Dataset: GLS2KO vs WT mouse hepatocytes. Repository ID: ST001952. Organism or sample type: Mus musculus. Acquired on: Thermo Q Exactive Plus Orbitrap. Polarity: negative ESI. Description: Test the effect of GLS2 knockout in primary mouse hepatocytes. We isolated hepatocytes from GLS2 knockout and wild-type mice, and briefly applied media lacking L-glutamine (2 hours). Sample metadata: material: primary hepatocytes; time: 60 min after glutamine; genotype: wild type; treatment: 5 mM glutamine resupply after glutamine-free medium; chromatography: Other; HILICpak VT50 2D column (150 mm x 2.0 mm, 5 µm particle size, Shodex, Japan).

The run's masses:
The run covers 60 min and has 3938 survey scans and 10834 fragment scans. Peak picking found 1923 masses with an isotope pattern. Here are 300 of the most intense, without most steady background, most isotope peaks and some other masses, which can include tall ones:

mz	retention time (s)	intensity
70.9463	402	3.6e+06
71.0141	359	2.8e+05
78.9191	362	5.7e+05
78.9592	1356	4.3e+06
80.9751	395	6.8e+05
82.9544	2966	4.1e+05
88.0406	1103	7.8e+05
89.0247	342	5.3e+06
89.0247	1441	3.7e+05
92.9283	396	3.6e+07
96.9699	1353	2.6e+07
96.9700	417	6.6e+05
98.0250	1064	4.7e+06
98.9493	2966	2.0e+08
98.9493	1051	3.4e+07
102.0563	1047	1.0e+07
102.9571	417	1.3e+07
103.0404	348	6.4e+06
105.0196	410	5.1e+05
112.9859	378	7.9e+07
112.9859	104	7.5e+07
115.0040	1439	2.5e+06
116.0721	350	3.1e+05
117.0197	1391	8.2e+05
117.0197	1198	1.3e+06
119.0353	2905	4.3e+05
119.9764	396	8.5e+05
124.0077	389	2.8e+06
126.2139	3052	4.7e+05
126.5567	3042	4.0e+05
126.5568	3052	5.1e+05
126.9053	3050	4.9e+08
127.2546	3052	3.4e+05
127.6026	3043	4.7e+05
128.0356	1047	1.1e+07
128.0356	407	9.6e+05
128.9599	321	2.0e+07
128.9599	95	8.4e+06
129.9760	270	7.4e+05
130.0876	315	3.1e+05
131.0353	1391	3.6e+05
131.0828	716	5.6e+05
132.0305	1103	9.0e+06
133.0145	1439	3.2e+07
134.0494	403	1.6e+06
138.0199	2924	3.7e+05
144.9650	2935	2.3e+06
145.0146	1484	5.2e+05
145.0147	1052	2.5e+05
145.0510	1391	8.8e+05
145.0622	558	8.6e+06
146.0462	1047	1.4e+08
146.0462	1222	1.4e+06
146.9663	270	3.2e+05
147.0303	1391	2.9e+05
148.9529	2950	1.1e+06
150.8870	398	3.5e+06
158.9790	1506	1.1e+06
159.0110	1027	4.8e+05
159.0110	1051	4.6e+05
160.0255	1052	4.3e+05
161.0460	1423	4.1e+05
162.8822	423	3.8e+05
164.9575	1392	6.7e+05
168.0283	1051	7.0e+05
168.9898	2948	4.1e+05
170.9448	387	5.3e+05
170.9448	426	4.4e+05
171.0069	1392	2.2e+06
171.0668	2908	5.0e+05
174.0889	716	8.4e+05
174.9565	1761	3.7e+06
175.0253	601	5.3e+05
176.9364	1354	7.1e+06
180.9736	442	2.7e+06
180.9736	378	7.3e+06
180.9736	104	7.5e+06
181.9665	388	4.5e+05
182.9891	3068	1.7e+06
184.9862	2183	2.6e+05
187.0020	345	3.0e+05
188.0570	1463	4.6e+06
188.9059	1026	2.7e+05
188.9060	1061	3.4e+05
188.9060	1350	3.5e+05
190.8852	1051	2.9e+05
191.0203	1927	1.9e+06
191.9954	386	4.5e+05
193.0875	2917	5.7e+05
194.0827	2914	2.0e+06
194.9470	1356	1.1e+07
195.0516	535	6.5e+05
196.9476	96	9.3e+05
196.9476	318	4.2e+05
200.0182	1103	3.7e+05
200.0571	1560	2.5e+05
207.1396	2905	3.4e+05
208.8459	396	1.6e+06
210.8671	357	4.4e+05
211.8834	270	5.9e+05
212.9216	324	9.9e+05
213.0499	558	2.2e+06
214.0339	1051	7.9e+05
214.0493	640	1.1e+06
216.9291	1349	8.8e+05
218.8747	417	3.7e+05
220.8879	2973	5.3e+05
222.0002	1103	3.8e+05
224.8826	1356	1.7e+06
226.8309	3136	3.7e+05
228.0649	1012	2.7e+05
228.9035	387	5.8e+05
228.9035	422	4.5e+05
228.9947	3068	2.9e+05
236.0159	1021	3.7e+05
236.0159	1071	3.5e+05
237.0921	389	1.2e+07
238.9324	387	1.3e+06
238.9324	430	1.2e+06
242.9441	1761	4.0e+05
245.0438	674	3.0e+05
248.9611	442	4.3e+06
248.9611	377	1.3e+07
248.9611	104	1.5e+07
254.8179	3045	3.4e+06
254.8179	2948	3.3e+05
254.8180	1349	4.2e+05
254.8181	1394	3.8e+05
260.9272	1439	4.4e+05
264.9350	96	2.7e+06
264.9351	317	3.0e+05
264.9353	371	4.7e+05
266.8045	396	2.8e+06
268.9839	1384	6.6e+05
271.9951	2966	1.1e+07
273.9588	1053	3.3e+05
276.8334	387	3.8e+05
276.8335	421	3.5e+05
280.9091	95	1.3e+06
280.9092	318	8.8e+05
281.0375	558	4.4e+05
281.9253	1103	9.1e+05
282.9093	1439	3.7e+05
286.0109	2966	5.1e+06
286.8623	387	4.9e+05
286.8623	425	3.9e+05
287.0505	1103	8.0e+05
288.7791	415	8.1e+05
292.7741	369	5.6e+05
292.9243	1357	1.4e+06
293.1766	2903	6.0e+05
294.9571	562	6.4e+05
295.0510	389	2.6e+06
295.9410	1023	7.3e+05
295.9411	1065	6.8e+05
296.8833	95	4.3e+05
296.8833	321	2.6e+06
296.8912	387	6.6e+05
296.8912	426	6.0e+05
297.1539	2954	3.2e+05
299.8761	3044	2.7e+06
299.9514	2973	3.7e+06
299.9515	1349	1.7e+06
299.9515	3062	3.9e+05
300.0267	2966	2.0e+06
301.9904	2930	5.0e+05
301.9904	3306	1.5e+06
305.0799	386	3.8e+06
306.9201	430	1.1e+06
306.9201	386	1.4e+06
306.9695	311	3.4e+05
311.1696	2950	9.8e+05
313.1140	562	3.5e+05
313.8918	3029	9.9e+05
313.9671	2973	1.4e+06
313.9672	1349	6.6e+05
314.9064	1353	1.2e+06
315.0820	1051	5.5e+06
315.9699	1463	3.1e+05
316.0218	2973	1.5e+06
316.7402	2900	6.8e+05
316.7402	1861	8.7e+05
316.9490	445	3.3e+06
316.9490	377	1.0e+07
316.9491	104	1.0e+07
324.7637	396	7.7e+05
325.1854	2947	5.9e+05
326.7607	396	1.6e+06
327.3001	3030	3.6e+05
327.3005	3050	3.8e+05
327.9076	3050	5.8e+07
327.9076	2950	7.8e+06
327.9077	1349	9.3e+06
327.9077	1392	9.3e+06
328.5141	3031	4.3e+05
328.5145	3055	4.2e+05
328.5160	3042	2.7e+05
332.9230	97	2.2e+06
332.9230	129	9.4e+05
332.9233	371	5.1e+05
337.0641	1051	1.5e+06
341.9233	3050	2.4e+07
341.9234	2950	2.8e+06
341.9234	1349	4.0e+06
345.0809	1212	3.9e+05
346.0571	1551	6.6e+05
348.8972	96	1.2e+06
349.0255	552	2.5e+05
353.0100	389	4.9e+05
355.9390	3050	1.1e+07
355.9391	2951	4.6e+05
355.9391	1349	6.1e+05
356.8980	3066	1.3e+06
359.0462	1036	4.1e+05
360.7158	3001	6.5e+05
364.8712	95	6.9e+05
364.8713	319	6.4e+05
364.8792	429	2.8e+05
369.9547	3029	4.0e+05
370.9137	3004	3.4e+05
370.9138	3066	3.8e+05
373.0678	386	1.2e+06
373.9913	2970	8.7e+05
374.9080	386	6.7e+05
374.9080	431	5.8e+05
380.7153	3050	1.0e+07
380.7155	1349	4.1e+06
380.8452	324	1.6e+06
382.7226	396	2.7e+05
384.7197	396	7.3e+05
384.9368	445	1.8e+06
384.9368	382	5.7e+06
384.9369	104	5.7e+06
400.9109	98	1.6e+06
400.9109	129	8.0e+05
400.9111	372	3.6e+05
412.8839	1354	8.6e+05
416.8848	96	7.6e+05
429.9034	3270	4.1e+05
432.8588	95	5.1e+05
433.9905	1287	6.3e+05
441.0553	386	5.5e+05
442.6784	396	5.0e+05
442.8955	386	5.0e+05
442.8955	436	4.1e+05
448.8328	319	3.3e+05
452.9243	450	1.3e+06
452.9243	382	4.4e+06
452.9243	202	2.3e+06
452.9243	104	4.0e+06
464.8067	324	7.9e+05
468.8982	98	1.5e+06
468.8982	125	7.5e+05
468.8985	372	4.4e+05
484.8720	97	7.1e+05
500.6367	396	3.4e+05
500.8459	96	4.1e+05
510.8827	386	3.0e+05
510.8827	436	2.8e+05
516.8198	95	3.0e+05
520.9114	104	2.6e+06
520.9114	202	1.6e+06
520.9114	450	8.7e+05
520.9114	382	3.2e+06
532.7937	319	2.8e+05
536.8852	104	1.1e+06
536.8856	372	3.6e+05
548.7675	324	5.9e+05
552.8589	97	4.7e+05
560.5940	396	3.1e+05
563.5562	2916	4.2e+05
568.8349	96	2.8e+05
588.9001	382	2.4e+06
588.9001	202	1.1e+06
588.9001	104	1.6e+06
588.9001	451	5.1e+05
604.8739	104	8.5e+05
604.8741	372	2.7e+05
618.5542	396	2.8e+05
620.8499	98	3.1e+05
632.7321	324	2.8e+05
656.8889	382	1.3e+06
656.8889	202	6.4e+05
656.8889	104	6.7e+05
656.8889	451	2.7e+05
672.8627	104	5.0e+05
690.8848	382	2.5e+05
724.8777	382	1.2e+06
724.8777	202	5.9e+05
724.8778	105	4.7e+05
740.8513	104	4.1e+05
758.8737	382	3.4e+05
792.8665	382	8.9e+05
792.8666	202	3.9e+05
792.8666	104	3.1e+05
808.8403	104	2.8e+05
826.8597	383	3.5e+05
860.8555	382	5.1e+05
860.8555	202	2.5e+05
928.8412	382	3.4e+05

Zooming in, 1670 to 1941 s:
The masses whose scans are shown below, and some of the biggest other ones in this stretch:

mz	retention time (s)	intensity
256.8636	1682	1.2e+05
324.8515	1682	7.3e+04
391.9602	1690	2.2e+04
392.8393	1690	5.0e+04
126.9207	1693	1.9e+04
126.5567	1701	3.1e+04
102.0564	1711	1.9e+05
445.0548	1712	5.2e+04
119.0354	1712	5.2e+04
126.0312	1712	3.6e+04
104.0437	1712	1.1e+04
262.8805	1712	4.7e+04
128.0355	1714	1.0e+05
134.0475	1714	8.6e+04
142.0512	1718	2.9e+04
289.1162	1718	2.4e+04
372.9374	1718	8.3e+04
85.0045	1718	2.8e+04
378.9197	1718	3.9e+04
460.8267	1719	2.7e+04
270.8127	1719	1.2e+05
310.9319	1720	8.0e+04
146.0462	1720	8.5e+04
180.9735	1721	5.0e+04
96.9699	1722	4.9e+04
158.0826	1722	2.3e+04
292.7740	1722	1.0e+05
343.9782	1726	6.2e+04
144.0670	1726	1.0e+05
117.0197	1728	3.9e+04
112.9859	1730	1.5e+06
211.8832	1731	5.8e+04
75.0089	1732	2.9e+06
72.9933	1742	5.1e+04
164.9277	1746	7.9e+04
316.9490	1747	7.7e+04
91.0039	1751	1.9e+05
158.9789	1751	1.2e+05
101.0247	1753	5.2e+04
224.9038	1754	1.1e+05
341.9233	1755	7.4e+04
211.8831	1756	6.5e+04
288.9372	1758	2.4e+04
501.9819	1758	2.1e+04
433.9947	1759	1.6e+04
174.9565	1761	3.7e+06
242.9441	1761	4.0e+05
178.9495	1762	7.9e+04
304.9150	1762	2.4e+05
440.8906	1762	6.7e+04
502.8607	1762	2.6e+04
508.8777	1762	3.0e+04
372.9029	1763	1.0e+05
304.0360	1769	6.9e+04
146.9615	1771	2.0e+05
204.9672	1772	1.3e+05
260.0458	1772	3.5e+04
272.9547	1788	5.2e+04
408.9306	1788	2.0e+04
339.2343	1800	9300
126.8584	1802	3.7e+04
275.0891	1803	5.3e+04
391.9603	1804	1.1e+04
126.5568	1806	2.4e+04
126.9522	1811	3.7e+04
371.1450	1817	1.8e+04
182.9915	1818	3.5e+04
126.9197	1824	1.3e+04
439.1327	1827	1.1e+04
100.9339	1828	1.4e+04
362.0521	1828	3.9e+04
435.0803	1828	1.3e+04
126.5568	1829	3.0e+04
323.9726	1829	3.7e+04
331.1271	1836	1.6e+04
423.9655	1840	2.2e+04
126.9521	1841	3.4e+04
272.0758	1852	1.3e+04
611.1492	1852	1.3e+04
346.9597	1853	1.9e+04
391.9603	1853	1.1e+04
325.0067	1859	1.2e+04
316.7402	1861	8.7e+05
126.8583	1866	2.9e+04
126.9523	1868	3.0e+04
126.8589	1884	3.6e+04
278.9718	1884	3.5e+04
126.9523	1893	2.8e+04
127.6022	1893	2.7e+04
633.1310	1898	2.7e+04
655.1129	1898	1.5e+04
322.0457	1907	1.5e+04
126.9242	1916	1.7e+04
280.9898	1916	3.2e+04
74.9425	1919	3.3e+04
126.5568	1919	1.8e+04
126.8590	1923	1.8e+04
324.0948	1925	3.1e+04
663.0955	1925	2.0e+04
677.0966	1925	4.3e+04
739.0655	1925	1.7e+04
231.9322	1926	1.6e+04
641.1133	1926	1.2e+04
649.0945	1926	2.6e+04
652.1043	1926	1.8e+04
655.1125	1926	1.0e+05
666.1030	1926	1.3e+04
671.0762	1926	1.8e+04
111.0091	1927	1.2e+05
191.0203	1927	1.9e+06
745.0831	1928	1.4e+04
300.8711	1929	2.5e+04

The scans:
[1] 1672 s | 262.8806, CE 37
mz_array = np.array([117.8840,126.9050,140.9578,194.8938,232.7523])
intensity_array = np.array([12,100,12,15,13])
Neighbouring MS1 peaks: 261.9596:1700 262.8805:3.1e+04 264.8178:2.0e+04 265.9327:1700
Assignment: Reads as inorganic or metal-containing ion.

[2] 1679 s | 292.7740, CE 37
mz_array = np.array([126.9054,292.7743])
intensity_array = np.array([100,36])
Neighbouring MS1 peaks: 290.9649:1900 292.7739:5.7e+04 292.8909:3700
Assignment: Reads as inorganic or metal-containing ion.

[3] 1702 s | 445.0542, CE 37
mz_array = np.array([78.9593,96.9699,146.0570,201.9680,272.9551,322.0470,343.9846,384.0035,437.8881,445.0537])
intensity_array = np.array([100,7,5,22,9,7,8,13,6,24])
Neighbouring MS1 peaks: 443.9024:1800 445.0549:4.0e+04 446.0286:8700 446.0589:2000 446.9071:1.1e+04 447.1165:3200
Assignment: [M-H]- of C11H20N4O11P2. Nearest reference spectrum Cdp-ethanolamine, NCCOP(=O)(O)OP(=O)(O)OCC1OC(n2ccc(N)nc2=O)C(O)C1O; the fit is partial, so an isomer is as likely.
Peak formulas, by exact mass:
445.0537 C11H19N4O11P2- (precursor)
201.9680 C2H6NO6P2-
96.9699 H2O4P-
78.9593 O3P-

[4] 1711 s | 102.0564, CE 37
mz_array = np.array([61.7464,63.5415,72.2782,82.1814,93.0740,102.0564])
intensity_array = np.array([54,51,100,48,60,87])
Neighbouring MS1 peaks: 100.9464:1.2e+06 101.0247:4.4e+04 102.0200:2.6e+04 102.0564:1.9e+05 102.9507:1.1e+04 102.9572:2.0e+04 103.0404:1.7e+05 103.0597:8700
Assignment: Best ion formula, uncertain: C4H8NO2-. May be an in-source fragment. Much of the strong signal is not assigned to this ion.

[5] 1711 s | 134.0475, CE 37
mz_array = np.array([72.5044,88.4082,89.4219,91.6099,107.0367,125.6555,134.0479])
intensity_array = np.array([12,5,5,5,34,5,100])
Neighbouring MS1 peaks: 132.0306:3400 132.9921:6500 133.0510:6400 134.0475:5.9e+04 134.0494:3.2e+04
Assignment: [M-H]- of C5H5N5; best candidate, uncertain: Adenine, Nc1nc[nH]c2ncnc1-2. A better scan would help confirm this.
Peak formulas, by exact mass:
134.0479 C5H4N5- (precursor)
107.0367 C4H3N4- loss of HCN
Candidates for C5H5N5 [M-H]-, with the chance of each:
Adenine, Nc1nc[nH]c2ncnc1-2 (56%)
1H-Pyrazolo[3,4-d]pyrimidin-4-amine, Nc1ncnc2[nH]ncc12 (10%)
something else (34%)

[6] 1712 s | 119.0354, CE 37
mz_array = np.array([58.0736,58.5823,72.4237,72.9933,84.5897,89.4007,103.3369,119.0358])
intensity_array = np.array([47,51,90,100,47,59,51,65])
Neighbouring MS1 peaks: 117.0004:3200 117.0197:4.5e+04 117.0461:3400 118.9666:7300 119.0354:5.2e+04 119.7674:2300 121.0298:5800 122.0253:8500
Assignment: The ion is C4H7O4-. A better scan would help confirm this. Much of the strong signal is not assigned to this ion.

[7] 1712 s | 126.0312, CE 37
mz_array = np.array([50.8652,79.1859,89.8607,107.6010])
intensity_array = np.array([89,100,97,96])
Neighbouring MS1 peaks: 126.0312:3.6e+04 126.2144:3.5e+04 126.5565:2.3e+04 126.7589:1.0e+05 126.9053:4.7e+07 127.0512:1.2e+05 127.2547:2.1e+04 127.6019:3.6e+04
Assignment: Best ion formula, uncertain: C4H4N3O2-. A better scan would help confirm this. Much of the strong signal is not assigned to this ion. The spectrum may be mixed.

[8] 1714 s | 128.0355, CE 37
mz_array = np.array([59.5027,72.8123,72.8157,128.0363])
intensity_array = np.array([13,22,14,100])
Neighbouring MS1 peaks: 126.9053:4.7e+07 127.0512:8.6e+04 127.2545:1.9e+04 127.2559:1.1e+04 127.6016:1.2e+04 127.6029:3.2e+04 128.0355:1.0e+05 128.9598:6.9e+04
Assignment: Best ion formula, uncertain: C5H6NO3-. A better scan would help confirm this.

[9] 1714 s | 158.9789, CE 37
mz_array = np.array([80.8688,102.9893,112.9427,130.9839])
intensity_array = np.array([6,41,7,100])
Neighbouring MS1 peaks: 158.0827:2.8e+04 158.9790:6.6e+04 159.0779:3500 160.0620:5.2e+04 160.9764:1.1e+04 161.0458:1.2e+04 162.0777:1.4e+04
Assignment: Reads as inorganic or metal-containing ion.

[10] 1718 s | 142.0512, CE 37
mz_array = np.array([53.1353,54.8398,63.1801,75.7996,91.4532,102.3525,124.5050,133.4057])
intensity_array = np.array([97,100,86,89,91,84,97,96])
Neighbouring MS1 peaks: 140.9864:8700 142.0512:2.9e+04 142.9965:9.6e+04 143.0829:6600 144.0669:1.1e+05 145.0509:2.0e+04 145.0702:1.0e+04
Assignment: Best ion formula, uncertain: C6H8NO3-. Another ion of the same compound would help confirm this. Much of the strong signal is not assigned to this ion.

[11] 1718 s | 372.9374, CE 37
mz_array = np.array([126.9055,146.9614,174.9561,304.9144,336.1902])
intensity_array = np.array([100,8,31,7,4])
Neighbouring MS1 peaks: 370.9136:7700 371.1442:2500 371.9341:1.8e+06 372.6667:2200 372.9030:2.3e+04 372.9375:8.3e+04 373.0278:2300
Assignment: Reads as inorganic or metal-containing ion.

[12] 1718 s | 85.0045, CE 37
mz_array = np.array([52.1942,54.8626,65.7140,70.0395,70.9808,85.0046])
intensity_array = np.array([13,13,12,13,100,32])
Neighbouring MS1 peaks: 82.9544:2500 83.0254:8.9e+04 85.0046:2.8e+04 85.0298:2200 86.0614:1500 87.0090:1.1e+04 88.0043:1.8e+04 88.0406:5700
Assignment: The ion is C2HN2O2-. A better scan would help confirm this. Much of the strong signal is not assigned to this ion.

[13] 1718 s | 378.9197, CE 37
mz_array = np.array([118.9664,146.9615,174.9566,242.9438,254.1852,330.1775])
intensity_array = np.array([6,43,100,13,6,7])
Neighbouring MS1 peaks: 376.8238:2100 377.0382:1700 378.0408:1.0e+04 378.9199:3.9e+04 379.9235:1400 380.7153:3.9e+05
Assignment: Reads as inorganic or metal-containing ion.

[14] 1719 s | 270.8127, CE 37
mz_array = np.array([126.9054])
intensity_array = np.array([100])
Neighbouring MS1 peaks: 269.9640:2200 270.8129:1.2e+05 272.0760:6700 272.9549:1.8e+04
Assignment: Reads as inorganic or metal-containing ion.

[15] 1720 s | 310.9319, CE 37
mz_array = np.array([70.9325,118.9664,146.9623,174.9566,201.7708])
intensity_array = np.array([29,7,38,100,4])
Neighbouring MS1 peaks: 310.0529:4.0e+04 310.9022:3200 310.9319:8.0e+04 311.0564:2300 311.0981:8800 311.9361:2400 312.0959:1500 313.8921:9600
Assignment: Reads as inorganic or metal-containing ion.

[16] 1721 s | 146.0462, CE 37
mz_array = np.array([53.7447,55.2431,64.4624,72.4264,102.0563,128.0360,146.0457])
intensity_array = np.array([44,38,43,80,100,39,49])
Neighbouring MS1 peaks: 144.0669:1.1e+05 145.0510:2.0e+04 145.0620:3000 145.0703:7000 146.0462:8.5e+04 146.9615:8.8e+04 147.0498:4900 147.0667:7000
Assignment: [M-H]- of C5H9NO4; probably glutamic acid, NC(CCC(=O)O)C(=O)O or a near isomer. Much of the strong signal is not assigned to this ion.

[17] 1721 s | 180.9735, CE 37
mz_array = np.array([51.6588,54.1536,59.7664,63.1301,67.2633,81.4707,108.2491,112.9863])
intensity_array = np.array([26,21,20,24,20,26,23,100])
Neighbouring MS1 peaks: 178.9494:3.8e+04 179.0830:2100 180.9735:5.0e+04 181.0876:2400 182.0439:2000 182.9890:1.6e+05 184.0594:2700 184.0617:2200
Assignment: The ion is C3HF3NaO4-. Another ion of the same compound would help confirm this. Much of the strong signal is not assigned to this ion.

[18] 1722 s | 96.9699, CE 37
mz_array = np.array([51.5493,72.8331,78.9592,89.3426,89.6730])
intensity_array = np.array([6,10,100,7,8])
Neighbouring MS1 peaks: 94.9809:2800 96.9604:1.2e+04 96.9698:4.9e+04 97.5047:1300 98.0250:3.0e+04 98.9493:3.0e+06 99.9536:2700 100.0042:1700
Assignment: The ion is H2O4P-. May be an in-source fragment.
Peak formulas, by exact mass:
78.9592 O3P- loss of H2O

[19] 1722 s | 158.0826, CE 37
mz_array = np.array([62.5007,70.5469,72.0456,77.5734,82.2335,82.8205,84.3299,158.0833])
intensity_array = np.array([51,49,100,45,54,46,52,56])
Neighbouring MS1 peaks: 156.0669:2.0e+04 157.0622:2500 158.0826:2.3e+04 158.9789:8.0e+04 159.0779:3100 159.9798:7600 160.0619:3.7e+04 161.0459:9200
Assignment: The ion is C7H12NO3-. A better scan would help confirm this. Much of the strong signal is not assigned to this ion.

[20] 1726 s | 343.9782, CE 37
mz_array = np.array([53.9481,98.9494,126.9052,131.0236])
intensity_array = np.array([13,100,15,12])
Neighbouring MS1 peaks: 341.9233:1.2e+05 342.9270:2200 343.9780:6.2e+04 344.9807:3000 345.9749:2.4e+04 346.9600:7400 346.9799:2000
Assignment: Reads as inorganic or metal-containing ion.

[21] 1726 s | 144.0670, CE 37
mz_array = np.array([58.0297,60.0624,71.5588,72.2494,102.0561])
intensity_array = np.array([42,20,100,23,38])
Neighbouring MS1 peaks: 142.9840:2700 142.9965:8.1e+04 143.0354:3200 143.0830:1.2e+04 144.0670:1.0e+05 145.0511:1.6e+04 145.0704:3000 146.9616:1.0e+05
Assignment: The ion is C6H10NO3-. Much of the strong signal is not assigned to this ion.

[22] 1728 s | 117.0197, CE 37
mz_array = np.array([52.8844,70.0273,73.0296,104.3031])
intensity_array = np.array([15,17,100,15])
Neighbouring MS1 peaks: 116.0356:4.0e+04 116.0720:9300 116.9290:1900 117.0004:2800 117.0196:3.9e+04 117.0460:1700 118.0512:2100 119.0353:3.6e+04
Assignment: The ion is C4H5O4-. A better scan would help confirm this.
Peak formulas, by exact mass:
73.0296 C3H5O2- loss of CO2

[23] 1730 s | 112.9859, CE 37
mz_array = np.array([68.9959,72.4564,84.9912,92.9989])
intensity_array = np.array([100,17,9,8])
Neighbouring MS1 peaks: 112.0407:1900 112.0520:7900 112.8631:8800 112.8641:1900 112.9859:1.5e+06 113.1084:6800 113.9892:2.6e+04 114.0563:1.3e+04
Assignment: Ion C2F3O2-, likely [M-H]- of C2HF3O2; structure open. Class: Carboxylic acids and derivatives.
Peak formulas, by exact mass:
84.9912 CF3O- loss of CO
68.9959 CF3- loss of CO2
Candidates for C2HF3O2 [M-H]-, with the chance of each:
Trifluoroacetic acid, O=C(O)C(F)(F)F (48%)
2,2-difluoro-2-hydroxyacetyl fluoride, O=C(F)C(O)(F)F (17%)
fluoro 2,2-difluoroacetate, O=C(OF)C(F)F (3%)
something else (32%)

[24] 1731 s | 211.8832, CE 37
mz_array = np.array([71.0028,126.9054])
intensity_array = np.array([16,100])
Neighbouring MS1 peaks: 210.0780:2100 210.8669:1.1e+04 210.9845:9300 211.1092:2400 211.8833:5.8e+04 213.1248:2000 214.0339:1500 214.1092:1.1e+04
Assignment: Reads as inorganic or metal-containing ion.

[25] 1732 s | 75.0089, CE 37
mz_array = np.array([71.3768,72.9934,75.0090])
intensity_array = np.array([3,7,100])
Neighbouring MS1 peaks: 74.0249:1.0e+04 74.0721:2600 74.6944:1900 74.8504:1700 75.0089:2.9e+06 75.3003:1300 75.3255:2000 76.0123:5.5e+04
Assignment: Best ion formula, uncertain: C2H3O3-. May be an in-source fragment.

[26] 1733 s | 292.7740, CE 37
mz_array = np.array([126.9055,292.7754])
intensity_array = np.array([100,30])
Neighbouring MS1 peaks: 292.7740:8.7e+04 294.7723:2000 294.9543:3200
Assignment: Reads as inorganic or metal-containing ion.

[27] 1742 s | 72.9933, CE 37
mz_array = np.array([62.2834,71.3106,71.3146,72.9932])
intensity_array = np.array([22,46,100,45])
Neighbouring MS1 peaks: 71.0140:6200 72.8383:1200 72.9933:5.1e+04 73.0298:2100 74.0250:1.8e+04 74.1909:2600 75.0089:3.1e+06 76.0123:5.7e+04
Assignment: Best ion formula, uncertain: C2HO3-. May be an in-source fragment. Much of the strong signal is not assigned to this ion.

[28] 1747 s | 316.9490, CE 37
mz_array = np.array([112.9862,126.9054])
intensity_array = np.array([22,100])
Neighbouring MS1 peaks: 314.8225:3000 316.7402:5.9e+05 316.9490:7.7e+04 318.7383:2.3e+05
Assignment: Reads as inorganic or metal-containing ion. The spectrum may be mixed.

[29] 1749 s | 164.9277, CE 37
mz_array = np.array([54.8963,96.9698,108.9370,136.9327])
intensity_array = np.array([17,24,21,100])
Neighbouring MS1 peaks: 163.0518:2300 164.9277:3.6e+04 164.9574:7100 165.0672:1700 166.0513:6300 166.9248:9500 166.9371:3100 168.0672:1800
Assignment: Reads as inorganic or metal-containing ion.

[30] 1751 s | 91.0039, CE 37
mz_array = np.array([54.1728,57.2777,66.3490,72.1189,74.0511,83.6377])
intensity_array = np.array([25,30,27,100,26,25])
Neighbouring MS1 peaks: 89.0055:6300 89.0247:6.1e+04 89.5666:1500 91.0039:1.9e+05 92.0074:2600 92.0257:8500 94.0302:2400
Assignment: Best ion formula, uncertain: C2H3O4-. Another ion of the same compound would help confirm this. Much of the strong signal is not assigned to this ion.

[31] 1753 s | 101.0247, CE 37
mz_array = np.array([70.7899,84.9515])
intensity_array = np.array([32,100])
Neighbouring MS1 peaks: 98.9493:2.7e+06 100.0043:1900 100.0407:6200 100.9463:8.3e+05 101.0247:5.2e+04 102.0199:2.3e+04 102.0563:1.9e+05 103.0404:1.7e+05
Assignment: Best ion formula, uncertain: C4H5O3-. Another ion of the same compound would help confirm this. The spectrum may be mixed.

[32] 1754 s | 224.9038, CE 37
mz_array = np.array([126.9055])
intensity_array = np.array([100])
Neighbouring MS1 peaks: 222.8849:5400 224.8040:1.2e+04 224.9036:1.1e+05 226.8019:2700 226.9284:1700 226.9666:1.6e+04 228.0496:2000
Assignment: Reads as inorganic or metal-containing ion.

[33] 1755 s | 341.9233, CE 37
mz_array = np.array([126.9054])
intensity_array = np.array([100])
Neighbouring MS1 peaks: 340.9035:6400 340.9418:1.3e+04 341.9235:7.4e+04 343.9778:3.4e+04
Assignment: Reads as inorganic or metal-containing ion.

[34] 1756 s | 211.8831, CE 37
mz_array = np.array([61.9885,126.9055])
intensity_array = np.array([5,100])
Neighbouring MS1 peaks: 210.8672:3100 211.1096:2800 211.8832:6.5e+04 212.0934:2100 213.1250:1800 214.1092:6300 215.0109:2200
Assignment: Reads as inorganic or metal-containing ion.

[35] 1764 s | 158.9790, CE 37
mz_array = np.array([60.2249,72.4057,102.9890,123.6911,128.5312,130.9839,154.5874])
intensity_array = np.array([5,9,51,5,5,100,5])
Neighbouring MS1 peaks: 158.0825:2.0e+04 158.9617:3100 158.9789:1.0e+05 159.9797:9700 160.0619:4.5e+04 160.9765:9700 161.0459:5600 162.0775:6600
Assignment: Likely magnesium adduct ion: MgC3H3O6-.

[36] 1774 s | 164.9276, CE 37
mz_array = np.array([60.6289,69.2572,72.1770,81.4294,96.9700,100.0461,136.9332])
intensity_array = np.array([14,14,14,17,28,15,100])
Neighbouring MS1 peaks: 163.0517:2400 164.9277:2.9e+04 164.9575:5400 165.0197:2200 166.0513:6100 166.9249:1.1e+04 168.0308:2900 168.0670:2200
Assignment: Reads as inorganic or metal-containing ion. A better scan would help confirm this.

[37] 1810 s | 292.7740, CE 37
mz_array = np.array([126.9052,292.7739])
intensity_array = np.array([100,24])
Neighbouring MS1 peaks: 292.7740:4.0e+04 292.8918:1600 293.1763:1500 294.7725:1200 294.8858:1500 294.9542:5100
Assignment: Reads as inorganic or metal-containing ion.

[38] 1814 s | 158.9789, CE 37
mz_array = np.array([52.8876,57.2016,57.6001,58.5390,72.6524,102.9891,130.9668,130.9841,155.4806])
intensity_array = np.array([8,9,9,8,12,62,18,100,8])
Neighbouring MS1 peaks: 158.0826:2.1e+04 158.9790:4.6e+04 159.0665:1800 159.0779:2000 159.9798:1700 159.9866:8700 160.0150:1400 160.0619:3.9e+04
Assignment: Likely magnesium adduct ion: MgC3H3O6-. A better scan would help confirm this.

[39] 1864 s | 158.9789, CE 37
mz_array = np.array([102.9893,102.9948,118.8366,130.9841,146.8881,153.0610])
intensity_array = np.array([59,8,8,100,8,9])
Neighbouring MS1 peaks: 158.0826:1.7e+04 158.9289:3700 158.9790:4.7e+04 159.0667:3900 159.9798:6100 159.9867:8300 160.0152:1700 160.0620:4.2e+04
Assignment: Likely magnesium adduct ion: MgC4H2NO3Na-.

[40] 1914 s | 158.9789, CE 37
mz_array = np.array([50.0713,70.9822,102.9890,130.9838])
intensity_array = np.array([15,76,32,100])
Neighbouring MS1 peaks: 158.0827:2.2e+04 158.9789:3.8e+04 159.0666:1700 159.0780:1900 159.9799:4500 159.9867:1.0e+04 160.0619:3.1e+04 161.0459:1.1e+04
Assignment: Reads as inorganic or metal-containing ion.

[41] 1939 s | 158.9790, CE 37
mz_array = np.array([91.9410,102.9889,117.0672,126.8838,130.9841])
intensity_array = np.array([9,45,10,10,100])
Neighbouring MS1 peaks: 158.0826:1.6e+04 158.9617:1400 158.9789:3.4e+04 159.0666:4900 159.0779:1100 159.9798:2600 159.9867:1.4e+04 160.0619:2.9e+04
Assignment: Reads as inorganic or metal-containing ion.

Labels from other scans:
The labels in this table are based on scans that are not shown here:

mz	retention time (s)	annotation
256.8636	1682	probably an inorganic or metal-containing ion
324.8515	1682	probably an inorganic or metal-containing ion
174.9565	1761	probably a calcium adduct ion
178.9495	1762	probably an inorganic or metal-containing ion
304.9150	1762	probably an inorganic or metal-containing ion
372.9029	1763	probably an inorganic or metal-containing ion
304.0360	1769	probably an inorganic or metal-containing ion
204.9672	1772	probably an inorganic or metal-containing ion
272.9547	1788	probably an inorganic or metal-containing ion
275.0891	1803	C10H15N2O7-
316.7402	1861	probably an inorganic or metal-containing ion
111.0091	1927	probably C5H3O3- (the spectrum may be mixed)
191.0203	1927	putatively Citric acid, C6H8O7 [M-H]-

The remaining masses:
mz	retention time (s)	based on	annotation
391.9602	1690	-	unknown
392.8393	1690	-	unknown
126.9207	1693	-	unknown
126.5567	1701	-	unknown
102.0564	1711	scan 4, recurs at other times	tentatively C4H8NO2- (the spectrum may be mixed) (perhaps background, or a peak's tail)
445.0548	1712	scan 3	tentatively Cdp-ethanolamine or an isomer, C11H20N4O11P2 [M-H]-
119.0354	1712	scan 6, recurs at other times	probably C4H7O4- (the spectrum may be mixed) (perhaps background, or a peak's tail)
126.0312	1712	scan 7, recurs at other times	tentatively C4H4N3O2- (the spectrum may be mixed) (perhaps background, or a peak's tail)
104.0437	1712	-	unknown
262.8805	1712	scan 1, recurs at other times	probably an inorganic or metal-containing ion (perhaps background, or a peak's tail)
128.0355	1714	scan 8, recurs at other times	tentatively C5H6NO3- (perhaps background, or a peak's tail)
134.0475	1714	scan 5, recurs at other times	tentatively Adenine, C5H5N5 [M-H]- (perhaps background, or a peak's tail)
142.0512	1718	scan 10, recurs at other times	tentatively C6H8NO3- (the spectrum may be mixed) (perhaps background, or a peak's tail)
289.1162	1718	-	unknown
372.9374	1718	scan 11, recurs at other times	probably an inorganic or metal-containing ion (perhaps background, or a peak's tail)
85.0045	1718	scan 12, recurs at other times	probably C2HN2O2- (the spectrum may be mixed) (perhaps background, or a peak's tail)
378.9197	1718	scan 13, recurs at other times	probably an inorganic or metal-containing ion (perhaps background, or a peak's tail)
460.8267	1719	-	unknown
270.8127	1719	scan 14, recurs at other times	probably an inorganic or metal-containing ion (perhaps background, or a peak's tail)
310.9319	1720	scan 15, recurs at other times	probably an inorganic or metal-containing ion (perhaps background, or a peak's tail)
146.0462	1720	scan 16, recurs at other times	likely glutamic acid or an isomer, C5H9NO4 [M-H]- (the spectrum may be mixed) (perhaps background, or a peak's tail)
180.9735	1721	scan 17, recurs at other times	probably C3HF3NaO4- (the spectrum may be mixed) (perhaps background, or a peak's tail)
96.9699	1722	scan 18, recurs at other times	probably H2O4P- (perhaps background, or a peak's tail)
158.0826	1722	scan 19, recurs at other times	probably C7H12NO3- (the spectrum may be mixed) (perhaps background, or a peak's tail)
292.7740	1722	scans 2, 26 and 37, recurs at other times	probably an inorganic or metal-containing ion (perhaps background, or a peak's tail)
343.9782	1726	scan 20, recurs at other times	probably an inorganic or metal-containing ion (perhaps background, or a peak's tail)
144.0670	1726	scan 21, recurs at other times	probably C6H10NO3- (the spectrum may be mixed) (perhaps background, or a peak's tail)
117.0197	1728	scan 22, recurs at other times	probably C4H5O4- (perhaps background, or a peak's tail)
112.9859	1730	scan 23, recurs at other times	probably C2HF3O2 [M-H]- (perhaps background, or a peak's tail)
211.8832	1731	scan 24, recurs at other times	probably an inorganic or metal-containing ion (perhaps background, or a peak's tail)
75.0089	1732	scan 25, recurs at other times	tentatively C2H3O3- (perhaps background, or a peak's tail)
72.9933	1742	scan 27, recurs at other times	tentatively C2HO3- (the spectrum may be mixed) (perhaps background, or a peak's tail)
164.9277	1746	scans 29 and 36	probably an inorganic or metal-containing ion
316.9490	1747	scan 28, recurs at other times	probably an inorganic or metal-containing ion (perhaps background, or a peak's tail)
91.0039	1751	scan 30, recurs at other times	tentatively C2H3O4- (the spectrum may be mixed) (perhaps background, or a peak's tail)
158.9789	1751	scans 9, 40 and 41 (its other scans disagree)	probably an inorganic or metal-containing ion
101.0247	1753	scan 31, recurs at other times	tentatively C4H5O3- (the spectrum may be mixed) (perhaps background, or a peak's tail)
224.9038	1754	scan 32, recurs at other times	probably an inorganic or metal-containing ion (perhaps background, or a peak's tail)
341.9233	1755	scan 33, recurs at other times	probably an inorganic or metal-containing ion (perhaps background, or a peak's tail)
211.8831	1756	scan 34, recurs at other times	probably an inorganic or metal-containing ion (perhaps background, or a peak's tail)
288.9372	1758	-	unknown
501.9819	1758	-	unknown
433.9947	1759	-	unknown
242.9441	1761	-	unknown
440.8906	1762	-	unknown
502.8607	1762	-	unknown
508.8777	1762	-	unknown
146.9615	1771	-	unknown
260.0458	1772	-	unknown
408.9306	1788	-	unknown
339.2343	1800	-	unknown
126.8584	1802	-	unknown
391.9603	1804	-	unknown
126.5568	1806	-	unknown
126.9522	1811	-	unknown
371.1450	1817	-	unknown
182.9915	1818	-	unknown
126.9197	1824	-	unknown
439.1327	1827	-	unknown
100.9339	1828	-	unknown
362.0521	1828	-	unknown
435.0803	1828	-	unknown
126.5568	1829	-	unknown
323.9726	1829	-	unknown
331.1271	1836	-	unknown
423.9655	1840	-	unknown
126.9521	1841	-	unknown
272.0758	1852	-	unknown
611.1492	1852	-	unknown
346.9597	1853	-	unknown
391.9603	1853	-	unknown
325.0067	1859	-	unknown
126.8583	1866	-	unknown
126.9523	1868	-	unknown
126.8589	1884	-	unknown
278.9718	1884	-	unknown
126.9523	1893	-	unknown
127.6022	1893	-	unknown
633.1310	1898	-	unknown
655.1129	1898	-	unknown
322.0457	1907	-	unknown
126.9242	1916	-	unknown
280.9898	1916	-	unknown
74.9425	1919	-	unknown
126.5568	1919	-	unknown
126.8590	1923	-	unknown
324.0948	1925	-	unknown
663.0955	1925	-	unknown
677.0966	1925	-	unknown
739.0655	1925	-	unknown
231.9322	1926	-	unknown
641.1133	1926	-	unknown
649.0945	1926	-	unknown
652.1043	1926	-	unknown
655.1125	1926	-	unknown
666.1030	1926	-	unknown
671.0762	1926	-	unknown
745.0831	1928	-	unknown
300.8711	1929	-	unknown